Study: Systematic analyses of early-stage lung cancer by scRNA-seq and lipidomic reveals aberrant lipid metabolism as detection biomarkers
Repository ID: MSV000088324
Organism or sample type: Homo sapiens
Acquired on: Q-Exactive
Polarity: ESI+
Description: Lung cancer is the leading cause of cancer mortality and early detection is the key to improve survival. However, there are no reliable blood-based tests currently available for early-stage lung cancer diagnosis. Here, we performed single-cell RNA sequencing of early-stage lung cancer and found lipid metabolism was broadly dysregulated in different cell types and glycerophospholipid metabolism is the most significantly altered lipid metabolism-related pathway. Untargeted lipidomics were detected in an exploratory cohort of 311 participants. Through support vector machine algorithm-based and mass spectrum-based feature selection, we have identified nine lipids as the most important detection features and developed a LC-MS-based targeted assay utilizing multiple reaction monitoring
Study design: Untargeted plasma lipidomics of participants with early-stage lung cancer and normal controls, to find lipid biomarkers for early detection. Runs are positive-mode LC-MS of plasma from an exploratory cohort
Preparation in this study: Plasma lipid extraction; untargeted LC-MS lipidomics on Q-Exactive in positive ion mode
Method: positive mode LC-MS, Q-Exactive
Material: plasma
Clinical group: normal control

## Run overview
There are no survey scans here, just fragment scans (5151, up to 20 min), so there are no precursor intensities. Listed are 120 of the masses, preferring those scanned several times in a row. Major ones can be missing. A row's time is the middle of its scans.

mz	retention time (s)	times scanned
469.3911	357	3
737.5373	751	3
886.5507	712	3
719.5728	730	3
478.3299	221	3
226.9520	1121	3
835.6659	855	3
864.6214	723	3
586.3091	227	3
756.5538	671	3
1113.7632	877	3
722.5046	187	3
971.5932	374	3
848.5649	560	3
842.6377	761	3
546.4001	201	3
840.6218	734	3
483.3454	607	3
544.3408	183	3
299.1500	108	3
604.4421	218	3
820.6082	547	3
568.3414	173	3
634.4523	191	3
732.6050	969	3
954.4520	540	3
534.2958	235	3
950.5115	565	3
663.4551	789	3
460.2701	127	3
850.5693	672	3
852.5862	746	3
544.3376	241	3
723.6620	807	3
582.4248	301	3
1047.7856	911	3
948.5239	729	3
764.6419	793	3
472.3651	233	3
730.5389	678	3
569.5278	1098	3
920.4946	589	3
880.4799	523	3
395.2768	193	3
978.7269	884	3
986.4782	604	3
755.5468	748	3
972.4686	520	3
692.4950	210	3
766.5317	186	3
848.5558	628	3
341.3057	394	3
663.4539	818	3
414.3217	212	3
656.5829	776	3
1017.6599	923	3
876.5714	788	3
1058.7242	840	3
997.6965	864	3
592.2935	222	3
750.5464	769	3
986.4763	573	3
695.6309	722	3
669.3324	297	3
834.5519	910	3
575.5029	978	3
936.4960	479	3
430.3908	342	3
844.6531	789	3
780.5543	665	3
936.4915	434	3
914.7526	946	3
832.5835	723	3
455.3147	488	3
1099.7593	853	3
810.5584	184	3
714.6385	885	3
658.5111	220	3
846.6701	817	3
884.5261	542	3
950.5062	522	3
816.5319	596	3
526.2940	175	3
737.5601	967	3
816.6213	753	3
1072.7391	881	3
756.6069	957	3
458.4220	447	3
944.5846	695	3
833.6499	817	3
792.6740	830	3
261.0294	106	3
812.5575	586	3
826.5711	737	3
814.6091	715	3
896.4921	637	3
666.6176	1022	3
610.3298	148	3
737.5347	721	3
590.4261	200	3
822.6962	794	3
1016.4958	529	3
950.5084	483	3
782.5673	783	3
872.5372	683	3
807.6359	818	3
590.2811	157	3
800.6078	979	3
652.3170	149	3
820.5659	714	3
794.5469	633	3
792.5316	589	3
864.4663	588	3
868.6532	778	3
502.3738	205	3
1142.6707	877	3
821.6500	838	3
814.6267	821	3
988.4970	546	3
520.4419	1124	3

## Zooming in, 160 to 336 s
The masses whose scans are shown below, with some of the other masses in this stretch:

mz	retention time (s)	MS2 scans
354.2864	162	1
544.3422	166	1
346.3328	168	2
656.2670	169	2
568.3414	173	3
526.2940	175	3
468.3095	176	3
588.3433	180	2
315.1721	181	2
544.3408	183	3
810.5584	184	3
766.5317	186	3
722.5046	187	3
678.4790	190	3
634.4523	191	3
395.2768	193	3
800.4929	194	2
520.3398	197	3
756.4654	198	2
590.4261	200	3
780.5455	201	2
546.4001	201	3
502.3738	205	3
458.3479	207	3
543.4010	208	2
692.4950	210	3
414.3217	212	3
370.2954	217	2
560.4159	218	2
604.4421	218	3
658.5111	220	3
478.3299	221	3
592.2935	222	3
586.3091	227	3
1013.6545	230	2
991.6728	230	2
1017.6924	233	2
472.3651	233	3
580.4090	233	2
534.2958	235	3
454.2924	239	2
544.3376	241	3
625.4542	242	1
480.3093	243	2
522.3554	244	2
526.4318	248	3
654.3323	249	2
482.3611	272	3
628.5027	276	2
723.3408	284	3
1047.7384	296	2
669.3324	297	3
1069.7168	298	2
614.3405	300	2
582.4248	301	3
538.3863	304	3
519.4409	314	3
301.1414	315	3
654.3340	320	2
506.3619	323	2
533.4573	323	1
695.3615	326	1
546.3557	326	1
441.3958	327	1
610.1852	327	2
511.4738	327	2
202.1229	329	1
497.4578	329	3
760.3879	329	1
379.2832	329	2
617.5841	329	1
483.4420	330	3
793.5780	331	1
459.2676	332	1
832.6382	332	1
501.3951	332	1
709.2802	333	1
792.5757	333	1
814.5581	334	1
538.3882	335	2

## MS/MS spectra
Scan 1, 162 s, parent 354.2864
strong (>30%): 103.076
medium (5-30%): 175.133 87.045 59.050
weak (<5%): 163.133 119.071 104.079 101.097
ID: Likely formula C17H36O6 ([M+NH4]+, ion C17H40NO6+). Class: Organooxygen compounds.
Chance of each structure for C17H36O6 [M+NH4]+:
- CCCCOCCOCCOCOCCOCCOCCCC, p=0.42
- something else, p=0.58
Annotated peaks:
- 59.050 = C3H7O+
- 87.045 = C4H7O2+
- 103.076 = C5H11O2+
- 175.133 = C9H19O3+

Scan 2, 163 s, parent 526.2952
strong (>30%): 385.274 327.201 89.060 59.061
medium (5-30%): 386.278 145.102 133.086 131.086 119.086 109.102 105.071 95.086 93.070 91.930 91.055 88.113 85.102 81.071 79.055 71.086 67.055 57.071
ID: Lipid: LPE 22:6 (C27H44NO7P, [M+H]+). Double-bond position and branching are not determined.
Annotated peaks:
- 57.071 = C4H9+
- 67.055 = C5H7+
- 71.086 = C5H11+
- 79.055 = C6H7+
- 81.071 = C6H9+
- 85.102 = C6H13+
- 88.113 = C5H14N+
- 91.055 = C7H7+
- 93.070 = C7H9+
- 95.086 = C7H11+
- 105.071 = C8H9+
- 109.102 = C8H13+
- 119.086 = C9H11+
- 131.086 = C10H11+
- 145.102 = C11H13+
- 327.201 = C24H25N+•

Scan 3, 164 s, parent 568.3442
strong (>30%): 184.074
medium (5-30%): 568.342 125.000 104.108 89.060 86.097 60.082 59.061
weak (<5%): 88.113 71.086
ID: The ion is C30H51NO7P+. Class: Glycerophospholipids.
Annotated peaks:
- 60.082 = C3H10N+
- 86.097 = C5H12N+
- 104.108 = C5H14NO+
- 125.000 = C2H6O4P+
- 184.074 = C5H15NO4P+
- 568.342 = C30H51NO7P+ (precursor)

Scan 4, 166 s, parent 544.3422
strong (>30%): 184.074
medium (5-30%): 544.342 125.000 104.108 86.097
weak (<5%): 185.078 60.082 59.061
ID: Fragments are those of a lysophosphatidylcholine. Mass fits LPC 20:4, C28H50NO7P, as [M+H]+. Double-bond position and branching are not determined.
Annotated peaks:
- 86.097 = C5H12N+
- 104.108 = C5H14NO+
- 125.000 = C2H6O4P+
- 184.074 = C5H15NO4P+
- 544.342 = C28H51NO7P+ (precursor)

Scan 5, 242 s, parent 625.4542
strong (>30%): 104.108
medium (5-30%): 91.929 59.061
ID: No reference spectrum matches. Formula: undetermined. Small ions: 104.108 C5H14NO+, 59.061 C2H7N2+. Often a marker: 104.108 (choline); isomers are possible.

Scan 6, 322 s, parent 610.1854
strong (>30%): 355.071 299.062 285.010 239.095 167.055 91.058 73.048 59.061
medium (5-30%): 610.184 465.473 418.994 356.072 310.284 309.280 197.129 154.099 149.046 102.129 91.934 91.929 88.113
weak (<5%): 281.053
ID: Likely siloxane background ion.

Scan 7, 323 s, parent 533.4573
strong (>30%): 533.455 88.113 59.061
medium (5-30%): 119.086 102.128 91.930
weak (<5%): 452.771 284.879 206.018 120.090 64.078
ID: Best ion formula, uncertain: C32H62NaO4+. This ion alone may not settle the call. Some main peaks are unassigned, so the spectrum may be mixed.

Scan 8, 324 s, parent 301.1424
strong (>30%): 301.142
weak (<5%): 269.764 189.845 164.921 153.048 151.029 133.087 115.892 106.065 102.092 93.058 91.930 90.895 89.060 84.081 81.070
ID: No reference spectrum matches. Formula: undetermined. Small ions: 106.065 C7H8N+, 89.060 C4H9O2+, 84.081 C5H10N+, 81.070 C6H9+. Often a marker: 89.060 (polyethylene glycol unit), 84.081 (lysine or pipecolate immonium); isomers are possible.

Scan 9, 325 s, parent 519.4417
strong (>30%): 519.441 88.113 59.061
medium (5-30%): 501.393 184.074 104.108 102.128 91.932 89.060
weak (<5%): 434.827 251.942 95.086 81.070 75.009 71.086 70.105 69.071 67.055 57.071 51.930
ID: Best ion formula, uncertain: C31H60NaO4+. This ion alone may not settle the call. Some main peaks are unassigned, so the spectrum may be mixed.

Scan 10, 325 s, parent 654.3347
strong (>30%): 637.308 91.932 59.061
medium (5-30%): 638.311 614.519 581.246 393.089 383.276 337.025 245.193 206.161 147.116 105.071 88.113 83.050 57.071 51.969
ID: [M+NH4]+ of C33H50O8P2; best candidate, uncertain: CC(C)(C)c1ccc(OP2(=O)OCC3(CO2)COP(=O)(Oc2ccc(C(C)(C)C)cc2C(C)(C)C)OC3)c(C(C)(C)C)c1. A better scan would help confirm this.
Chance of each structure for C33H50O8P2 [M+NH4]+:
- CC(C)(C)c1ccc(OP2(=O)OCC3(CO2)COP(=O)(Oc2ccc(C(C)(C)C)cc2C(C)(C)C)OC3)c(C(C)(C)C)c1, p=0.64
- something else, p=0.36
Annotated peaks:
- 57.071 = C4H9+
- 83.050 = C5H7O+
- 105.071 = C8H9+
- 245.193 = C17H25O+
- 393.089 = C15H23O8P2+
- 581.246 = C29H43O8P2+ loss of C4H11N
- 637.308 = C33H51O8P2+ loss of NH3

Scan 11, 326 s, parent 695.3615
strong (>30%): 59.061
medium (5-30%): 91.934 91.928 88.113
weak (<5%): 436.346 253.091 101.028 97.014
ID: Best ion formula, uncertain: C35H57N2O8P2+. This ion alone may not settle the call.
Annotated peaks:
- 59.061 = C2H7N2+
- 88.113 = C5H14N+

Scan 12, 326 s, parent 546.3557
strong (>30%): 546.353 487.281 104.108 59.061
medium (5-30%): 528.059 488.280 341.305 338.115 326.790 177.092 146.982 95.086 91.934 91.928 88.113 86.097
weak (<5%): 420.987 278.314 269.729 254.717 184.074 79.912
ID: A weak lead: LPC 18:0, C26H54NO7P, [M+Na]+.
Annotated peaks:
- 86.097 = C5H12N+
- 88.113 = C5H14N+
- 95.086 = C7H11+
- 104.108 = C5H14NO+
- 146.982 = C2H5NaO4P+
- 177.092 = C11H13O2+
- 341.305 = C21H41O3+
- 487.281 = C23H45NaO7P+ loss of C3H9N
- 488.280 = C22H44NNaO7P+ loss of C4H10
- 546.353 = C26H54NNaO7P+ (precursor)

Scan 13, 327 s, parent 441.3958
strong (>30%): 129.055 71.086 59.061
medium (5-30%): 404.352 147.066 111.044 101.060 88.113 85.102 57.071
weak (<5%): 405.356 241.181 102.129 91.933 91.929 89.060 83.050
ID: Likely formula C27H52O4 ([M+H]+, ion C27H53O4+). Class: Fatty Acyls.
Chance of each structure for C27H52O4 [M+H]+:
- CCCCCCCCCCCCCOC(=O)CCCCC(=O)OCCCCCCCC (in silico), p=0.14
- something else, p=0.86
Annotated peaks:
- 57.071 = C4H9+
- 71.086 = C5H11+
- 85.102 = C6H13+
- 101.060 = C5H9O2+
- 111.044 = C6H7O2+
- 129.055 = C6H9O3+
- 147.066 = C6H11O4+

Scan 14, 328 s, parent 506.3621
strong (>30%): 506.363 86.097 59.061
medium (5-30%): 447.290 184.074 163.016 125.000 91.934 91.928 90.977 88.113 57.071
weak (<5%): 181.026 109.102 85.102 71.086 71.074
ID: Best ion formula, uncertain: C26H53NO6P+. Class: Glycerophospholipids. A better scan would help confirm this.
Annotated peaks:
- 57.071 = C4H9+
- 86.097 = C5H12N+
- 88.113 = C5H14N+
- 125.000 = C2H6O4P+
- 163.016 = C5H8O4P+
- 181.026 = C5H10O5P+
- 184.074 = C5H15NO4P+
- 447.290 = C23H44O6P+ loss of C3H9N
- 506.363 = C26H53NO6P+ (precursor)

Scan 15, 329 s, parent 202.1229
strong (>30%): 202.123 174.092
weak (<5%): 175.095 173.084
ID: [M+H]+ of C13H15NO; best candidate, uncertain: 6-ethoxy-2,4-dimethylquinoline, CCOc1ccc2nc(C)cc(C)c2c1. Class: Quinolines and derivatives.
Chance of each structure for C13H15NO [M+H]+:
- 6-ethoxy-2,4-dimethylquinoline, CCOc1ccc2nc(C)cc(C)c2c1, p=0.67
- something else, p=0.33
Annotated peaks:
- 174.092 = C11H12NO+ loss of C2H4
- 202.123 = C13H16NO+ (precursor)

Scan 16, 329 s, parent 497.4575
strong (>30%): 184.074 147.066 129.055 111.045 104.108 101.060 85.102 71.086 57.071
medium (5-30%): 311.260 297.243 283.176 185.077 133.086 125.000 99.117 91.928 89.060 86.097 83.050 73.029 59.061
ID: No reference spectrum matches. Formula: undetermined. Small ions: 104.108 C5H14NO+, 99.117 C7H15+, 89.060 C4H9O2+, 86.097 C5H12N+, 85.102 C6H13+, 73.029 C3H5O2+, 71.086 C5H11+, 59.061 C2H7N2+, 57.071 C4H9+. Often a marker: 104.108 (choline), 89.060 (polyethylene glycol unit); isomers are possible.

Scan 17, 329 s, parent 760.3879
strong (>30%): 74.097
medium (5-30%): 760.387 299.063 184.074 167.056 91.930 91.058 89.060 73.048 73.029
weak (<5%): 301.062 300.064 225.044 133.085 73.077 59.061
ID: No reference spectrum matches. Formula: undetermined. Small ions: 89.060 C4H9O2+, 74.097 C4H12N+, 73.029 C3H5O2+.

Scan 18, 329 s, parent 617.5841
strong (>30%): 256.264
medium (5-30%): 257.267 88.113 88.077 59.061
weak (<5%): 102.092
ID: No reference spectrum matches. Tentative formulas, best first: C36H77N2O5+, score 0.29. Small ions: 88.113 C5H14N+, 88.077 C4H10NO+, 59.061 C2H7N2+.

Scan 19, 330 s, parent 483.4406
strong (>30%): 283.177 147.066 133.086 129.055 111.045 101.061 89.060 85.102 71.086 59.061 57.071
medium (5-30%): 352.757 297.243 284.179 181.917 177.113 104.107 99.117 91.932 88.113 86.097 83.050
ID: Likely formula C30H58O4 ([M+H]+, ion C30H59O4+). Class: Fatty Acyls.
Chance of each structure for C30H58O4 [M+H]+:
- bis(10-methylundecyl) hexanedioate, CC(C)CCCCCCCCCOC(=O)CCCCC(=O)OCCCCCCCCCC(C)C, p=0.07
- didodecyl hexanedioate, CCCCCCCCCCCCOC(=O)CCCCC(=O)OCCCCCCCCCCCC, p=0.04
- something else, p=0.89
Annotated peaks:
- 57.071 = C4H9+
- 71.086 = C5H11+
- 83.050 = C5H7O+
- 85.102 = C6H13+
- 99.117 = C7H15+
- 101.061 = C5H9O2+
- 111.045 = C6H7O2+
- 129.055 = C6H9O3+
- 147.066 = C6H11O4+
- 297.243 = C18H33O3+

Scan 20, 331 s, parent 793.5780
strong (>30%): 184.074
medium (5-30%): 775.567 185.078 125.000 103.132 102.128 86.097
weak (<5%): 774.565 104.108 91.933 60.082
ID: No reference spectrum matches. Formula: undetermined. Small ions: 102.128 C6H16N+, 86.097 C5H12N+.

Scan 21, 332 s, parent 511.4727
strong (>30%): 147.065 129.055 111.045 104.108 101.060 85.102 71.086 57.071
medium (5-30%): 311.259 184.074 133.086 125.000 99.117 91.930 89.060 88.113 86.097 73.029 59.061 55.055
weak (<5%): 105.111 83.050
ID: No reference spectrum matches. Formula: undetermined. Small ions: 104.108 C5H14NO+, 99.117 C7H15+, 89.060 C4H9O2+, 88.113 C5H14N+, 86.097 C5H12N+, 85.102 C6H13+, 73.029 C3H5O2+, 71.086 C5H11+, 59.061 C2H7N2+, 57.071 C4H9+, 55.055 C4H7+. Often a marker: 104.108 (choline), 89.060 (polyethylene glycol unit); isomers are possible.

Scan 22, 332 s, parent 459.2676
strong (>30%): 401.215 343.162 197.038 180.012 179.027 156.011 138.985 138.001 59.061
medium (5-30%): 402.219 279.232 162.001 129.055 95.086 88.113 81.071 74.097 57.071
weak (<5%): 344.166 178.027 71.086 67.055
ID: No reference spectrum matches. Formula: undetermined. Small ions: 95.086 C7H11+, 88.113 C5H14N+, 81.071 C6H9+, 74.097 C4H12N+, 59.061 C2H7N2+, 57.071 C4H9+.

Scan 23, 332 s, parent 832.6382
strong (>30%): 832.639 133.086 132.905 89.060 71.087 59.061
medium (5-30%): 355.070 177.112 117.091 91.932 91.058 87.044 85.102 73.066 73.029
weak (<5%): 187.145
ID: Likely CCCCCCCCCCCCCCCCOCCOCCOCCOCCOCCOCCOCCOCCOCCOCCOCCOCCOCCO or a close isomer (C42H86O14, [M+NH4]+).
Annotated peaks:
- 71.087 = C5H11+
- 73.029 = C3H5O2+
- 73.066 = C4H9O+
- 85.102 = C6H13+
- 87.044 = C4H7O2+
- 89.060 = C4H9O2+
- 117.091 = C6H13O2+
- 133.086 = C6H13O3+
- 177.112 = C8H17O4+
- 832.639 = C42H90NO14+ (precursor)

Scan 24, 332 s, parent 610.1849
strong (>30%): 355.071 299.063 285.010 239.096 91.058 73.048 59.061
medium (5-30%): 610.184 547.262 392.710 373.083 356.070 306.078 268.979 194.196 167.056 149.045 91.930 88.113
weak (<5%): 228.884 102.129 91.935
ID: Likely siloxane background ion.

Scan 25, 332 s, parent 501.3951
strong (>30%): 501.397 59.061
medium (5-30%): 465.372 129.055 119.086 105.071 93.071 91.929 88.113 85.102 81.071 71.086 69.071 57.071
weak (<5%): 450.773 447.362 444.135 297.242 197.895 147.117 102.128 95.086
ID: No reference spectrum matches. Formula: undetermined. Small ions: 119.086 C9H11+, 105.071 C8H9+, 93.071 C7H9+, 88.113 C5H14N+, 85.102 C6H13+, 81.071 C6H9+, 71.086 C5H11+, 69.071 C5H9+, 59.061 C2H7N2+, 57.071 C4H9+.

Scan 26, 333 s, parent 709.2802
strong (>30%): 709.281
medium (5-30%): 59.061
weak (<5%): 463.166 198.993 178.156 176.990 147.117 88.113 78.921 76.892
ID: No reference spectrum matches. Formula: undetermined. Small ions: 88.113 C5H14N+, 59.061 C2H7N2+.

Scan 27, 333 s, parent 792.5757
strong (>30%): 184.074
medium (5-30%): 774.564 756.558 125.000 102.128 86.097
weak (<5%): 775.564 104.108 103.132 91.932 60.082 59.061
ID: [M+H]+ of PC 34:1;O2, C42H82NO10P.
Annotated peaks:
- 60.082 = C3H10N+
- 86.097 = C5H12N+
- 102.128 = C6H16N+
- 125.000 = C2H6O4P+
- 184.074 = C5H15NO4P+
- 756.558 = C42H79NO8P+ loss of 2 H2O
- 774.564 = C42H81NO9P+ loss of H2O

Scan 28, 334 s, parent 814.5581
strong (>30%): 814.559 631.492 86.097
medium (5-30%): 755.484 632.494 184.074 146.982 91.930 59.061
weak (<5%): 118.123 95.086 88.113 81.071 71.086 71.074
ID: Appears at about the same time as scan 27, and the two masses fit one molecule, C42H82NO10P, as [M+H]+ there and [M+Na]+ here. Probably PC 34:1;O2, C42H82NO10P, as [M+Na]+.
Annotated peaks:
- 86.097 = C5H12N+
- 146.982 = C2H5NaO4P+
- 755.484 = C39H73NaO10P+ loss of C3H9N
- 814.559 = C42H82NNaO10P+ (precursor)

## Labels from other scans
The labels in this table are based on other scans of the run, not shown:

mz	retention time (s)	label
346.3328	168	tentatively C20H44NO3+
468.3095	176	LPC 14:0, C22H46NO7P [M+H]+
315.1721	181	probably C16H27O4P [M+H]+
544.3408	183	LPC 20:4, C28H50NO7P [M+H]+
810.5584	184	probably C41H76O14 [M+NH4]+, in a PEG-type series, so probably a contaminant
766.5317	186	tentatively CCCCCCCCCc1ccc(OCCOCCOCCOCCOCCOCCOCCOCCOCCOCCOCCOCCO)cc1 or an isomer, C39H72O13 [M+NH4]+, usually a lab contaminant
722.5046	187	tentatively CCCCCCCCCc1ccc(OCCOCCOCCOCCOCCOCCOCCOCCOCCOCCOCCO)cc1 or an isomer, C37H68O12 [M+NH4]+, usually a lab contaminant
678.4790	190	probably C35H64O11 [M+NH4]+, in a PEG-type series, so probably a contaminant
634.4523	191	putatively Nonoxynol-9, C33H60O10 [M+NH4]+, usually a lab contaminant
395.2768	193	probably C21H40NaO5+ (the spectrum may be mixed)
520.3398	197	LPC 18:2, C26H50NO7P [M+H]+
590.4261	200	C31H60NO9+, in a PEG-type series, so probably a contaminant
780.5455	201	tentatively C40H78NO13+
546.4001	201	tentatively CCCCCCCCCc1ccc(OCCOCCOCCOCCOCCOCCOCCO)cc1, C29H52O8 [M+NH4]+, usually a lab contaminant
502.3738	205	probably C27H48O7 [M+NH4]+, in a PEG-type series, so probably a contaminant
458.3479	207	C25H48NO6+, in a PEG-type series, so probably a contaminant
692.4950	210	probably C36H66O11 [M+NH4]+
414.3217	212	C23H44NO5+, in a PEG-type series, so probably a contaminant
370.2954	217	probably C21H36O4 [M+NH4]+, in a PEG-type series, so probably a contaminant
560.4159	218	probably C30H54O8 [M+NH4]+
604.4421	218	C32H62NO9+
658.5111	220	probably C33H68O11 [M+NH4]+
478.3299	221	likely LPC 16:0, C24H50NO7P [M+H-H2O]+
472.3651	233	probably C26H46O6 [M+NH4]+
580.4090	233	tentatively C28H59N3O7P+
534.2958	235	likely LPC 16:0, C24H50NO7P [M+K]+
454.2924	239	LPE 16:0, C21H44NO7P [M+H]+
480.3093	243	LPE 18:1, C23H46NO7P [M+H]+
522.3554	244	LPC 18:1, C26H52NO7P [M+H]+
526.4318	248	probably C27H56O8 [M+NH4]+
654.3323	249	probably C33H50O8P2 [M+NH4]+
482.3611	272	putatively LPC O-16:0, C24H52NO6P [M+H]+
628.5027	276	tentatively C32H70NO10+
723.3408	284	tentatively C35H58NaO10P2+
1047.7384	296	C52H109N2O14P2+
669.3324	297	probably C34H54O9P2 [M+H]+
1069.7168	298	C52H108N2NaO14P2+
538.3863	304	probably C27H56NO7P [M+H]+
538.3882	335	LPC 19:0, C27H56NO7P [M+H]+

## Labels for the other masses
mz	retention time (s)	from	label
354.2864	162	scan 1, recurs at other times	probably C17H36O6 [M+NH4]+ (perhaps background, or a peak's tail)
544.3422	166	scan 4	LPC 20:4, C28H50NO7P [M+H]+
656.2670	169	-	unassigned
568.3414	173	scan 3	C30H51NO7P+
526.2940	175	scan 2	LPE 22:6, C27H44NO7P [M+H]+
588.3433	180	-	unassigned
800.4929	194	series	probably a PEG-type polymer or detergent, in a series 44.026 Da apart in neutral mass
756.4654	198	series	probably a PEG-type polymer or detergent, in a series 44.026 Da apart in neutral mass
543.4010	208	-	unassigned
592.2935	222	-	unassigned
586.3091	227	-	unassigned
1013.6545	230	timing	probably [2M+Na]+ of the molecule that gives 534.2958 (likely LPC 16:0)
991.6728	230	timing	probably [2M+H]+ of the molecule that gives 534.2958 (likely LPC 16:0)
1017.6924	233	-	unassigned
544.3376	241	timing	probably [M+Na]+ of the molecule that gives 522.3554 (LPC 18:1)
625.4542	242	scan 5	unassigned
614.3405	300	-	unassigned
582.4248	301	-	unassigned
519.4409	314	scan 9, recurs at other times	tentatively C31H60NaO4+ (the spectrum may be mixed) (perhaps background, or a peak's tail)
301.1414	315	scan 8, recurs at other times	unassigned (perhaps background, or a peak's tail)
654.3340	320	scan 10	tentatively CC(C)(C)c1ccc(OP2(=O)OCC3(CO2)COP(=O)(Oc2ccc(C(C)(C)C)cc2C(C)(C)C)OC3)c(C(C)(C)C)c1, C33H50O8P2 [M+NH4]+, usually a lab contaminant
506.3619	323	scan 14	tentatively C26H53NO6P+
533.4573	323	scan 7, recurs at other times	tentatively C32H62NaO4+ (the spectrum may be mixed) (perhaps background, or a peak's tail)
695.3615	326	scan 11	tentatively C35H57N2O8P2+
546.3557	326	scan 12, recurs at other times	tentatively LPC 18:0, C26H54NO7P [M+Na]+ (perhaps background, or a peak's tail)
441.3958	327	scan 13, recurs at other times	probably C27H52O4 [M+H]+ (perhaps background, or a peak's tail)
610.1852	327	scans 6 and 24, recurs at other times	probably a siloxane background ion (perhaps background, or a peak's tail)
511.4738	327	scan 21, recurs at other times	unassigned (perhaps background, or a peak's tail)
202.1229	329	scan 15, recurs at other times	tentatively 6-ethoxy-2,4-dimethylquinoline, C13H15NO [M+H]+ (perhaps background, or a peak's tail)
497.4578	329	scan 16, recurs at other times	unassigned (perhaps background, or a peak's tail)
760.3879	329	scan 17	unassigned
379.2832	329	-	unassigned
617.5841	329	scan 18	unassigned
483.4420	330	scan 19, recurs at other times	probably C30H58O4 [M+H]+ (perhaps background, or a peak's tail)
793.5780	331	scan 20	unassigned
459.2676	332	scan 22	unassigned
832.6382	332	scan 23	likely CCCCCCCCCCCCCCCCOCCOCCOCCOCCOCCOCCOCCOCCOCCOCCOCCOCCOCCO or an isomer, C42H86O14 [M+NH4]+, usually a lab contaminant
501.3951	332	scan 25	unassigned
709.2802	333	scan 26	unassigned
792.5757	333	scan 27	PC 34:1;O2, C42H82NO10P [M+H]+
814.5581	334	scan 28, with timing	probably [M+Na]+ of the molecule that gives 792.5757 (PC 34:1;O2)

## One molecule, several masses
- At 235 s, 3 masses probably come from one molecule, likely LPC 16:0 (C24H50NO7P): 534.2958 [M+K]+, 991.6728 [2M+H]+ and 1013.6545 [2M+Na]+.
- At 244 s, 2 masses probably come from one molecule, LPC 18:1 (C26H52NO7P): 522.3554 [M+H]+ and 544.3376 [M+Na]+.
- At 333 s, 2 masses probably come from one molecule, PC 34:1;O2 (C42H82NO10P): 792.5757 [M+H]+ and 814.5581 [M+Na]+.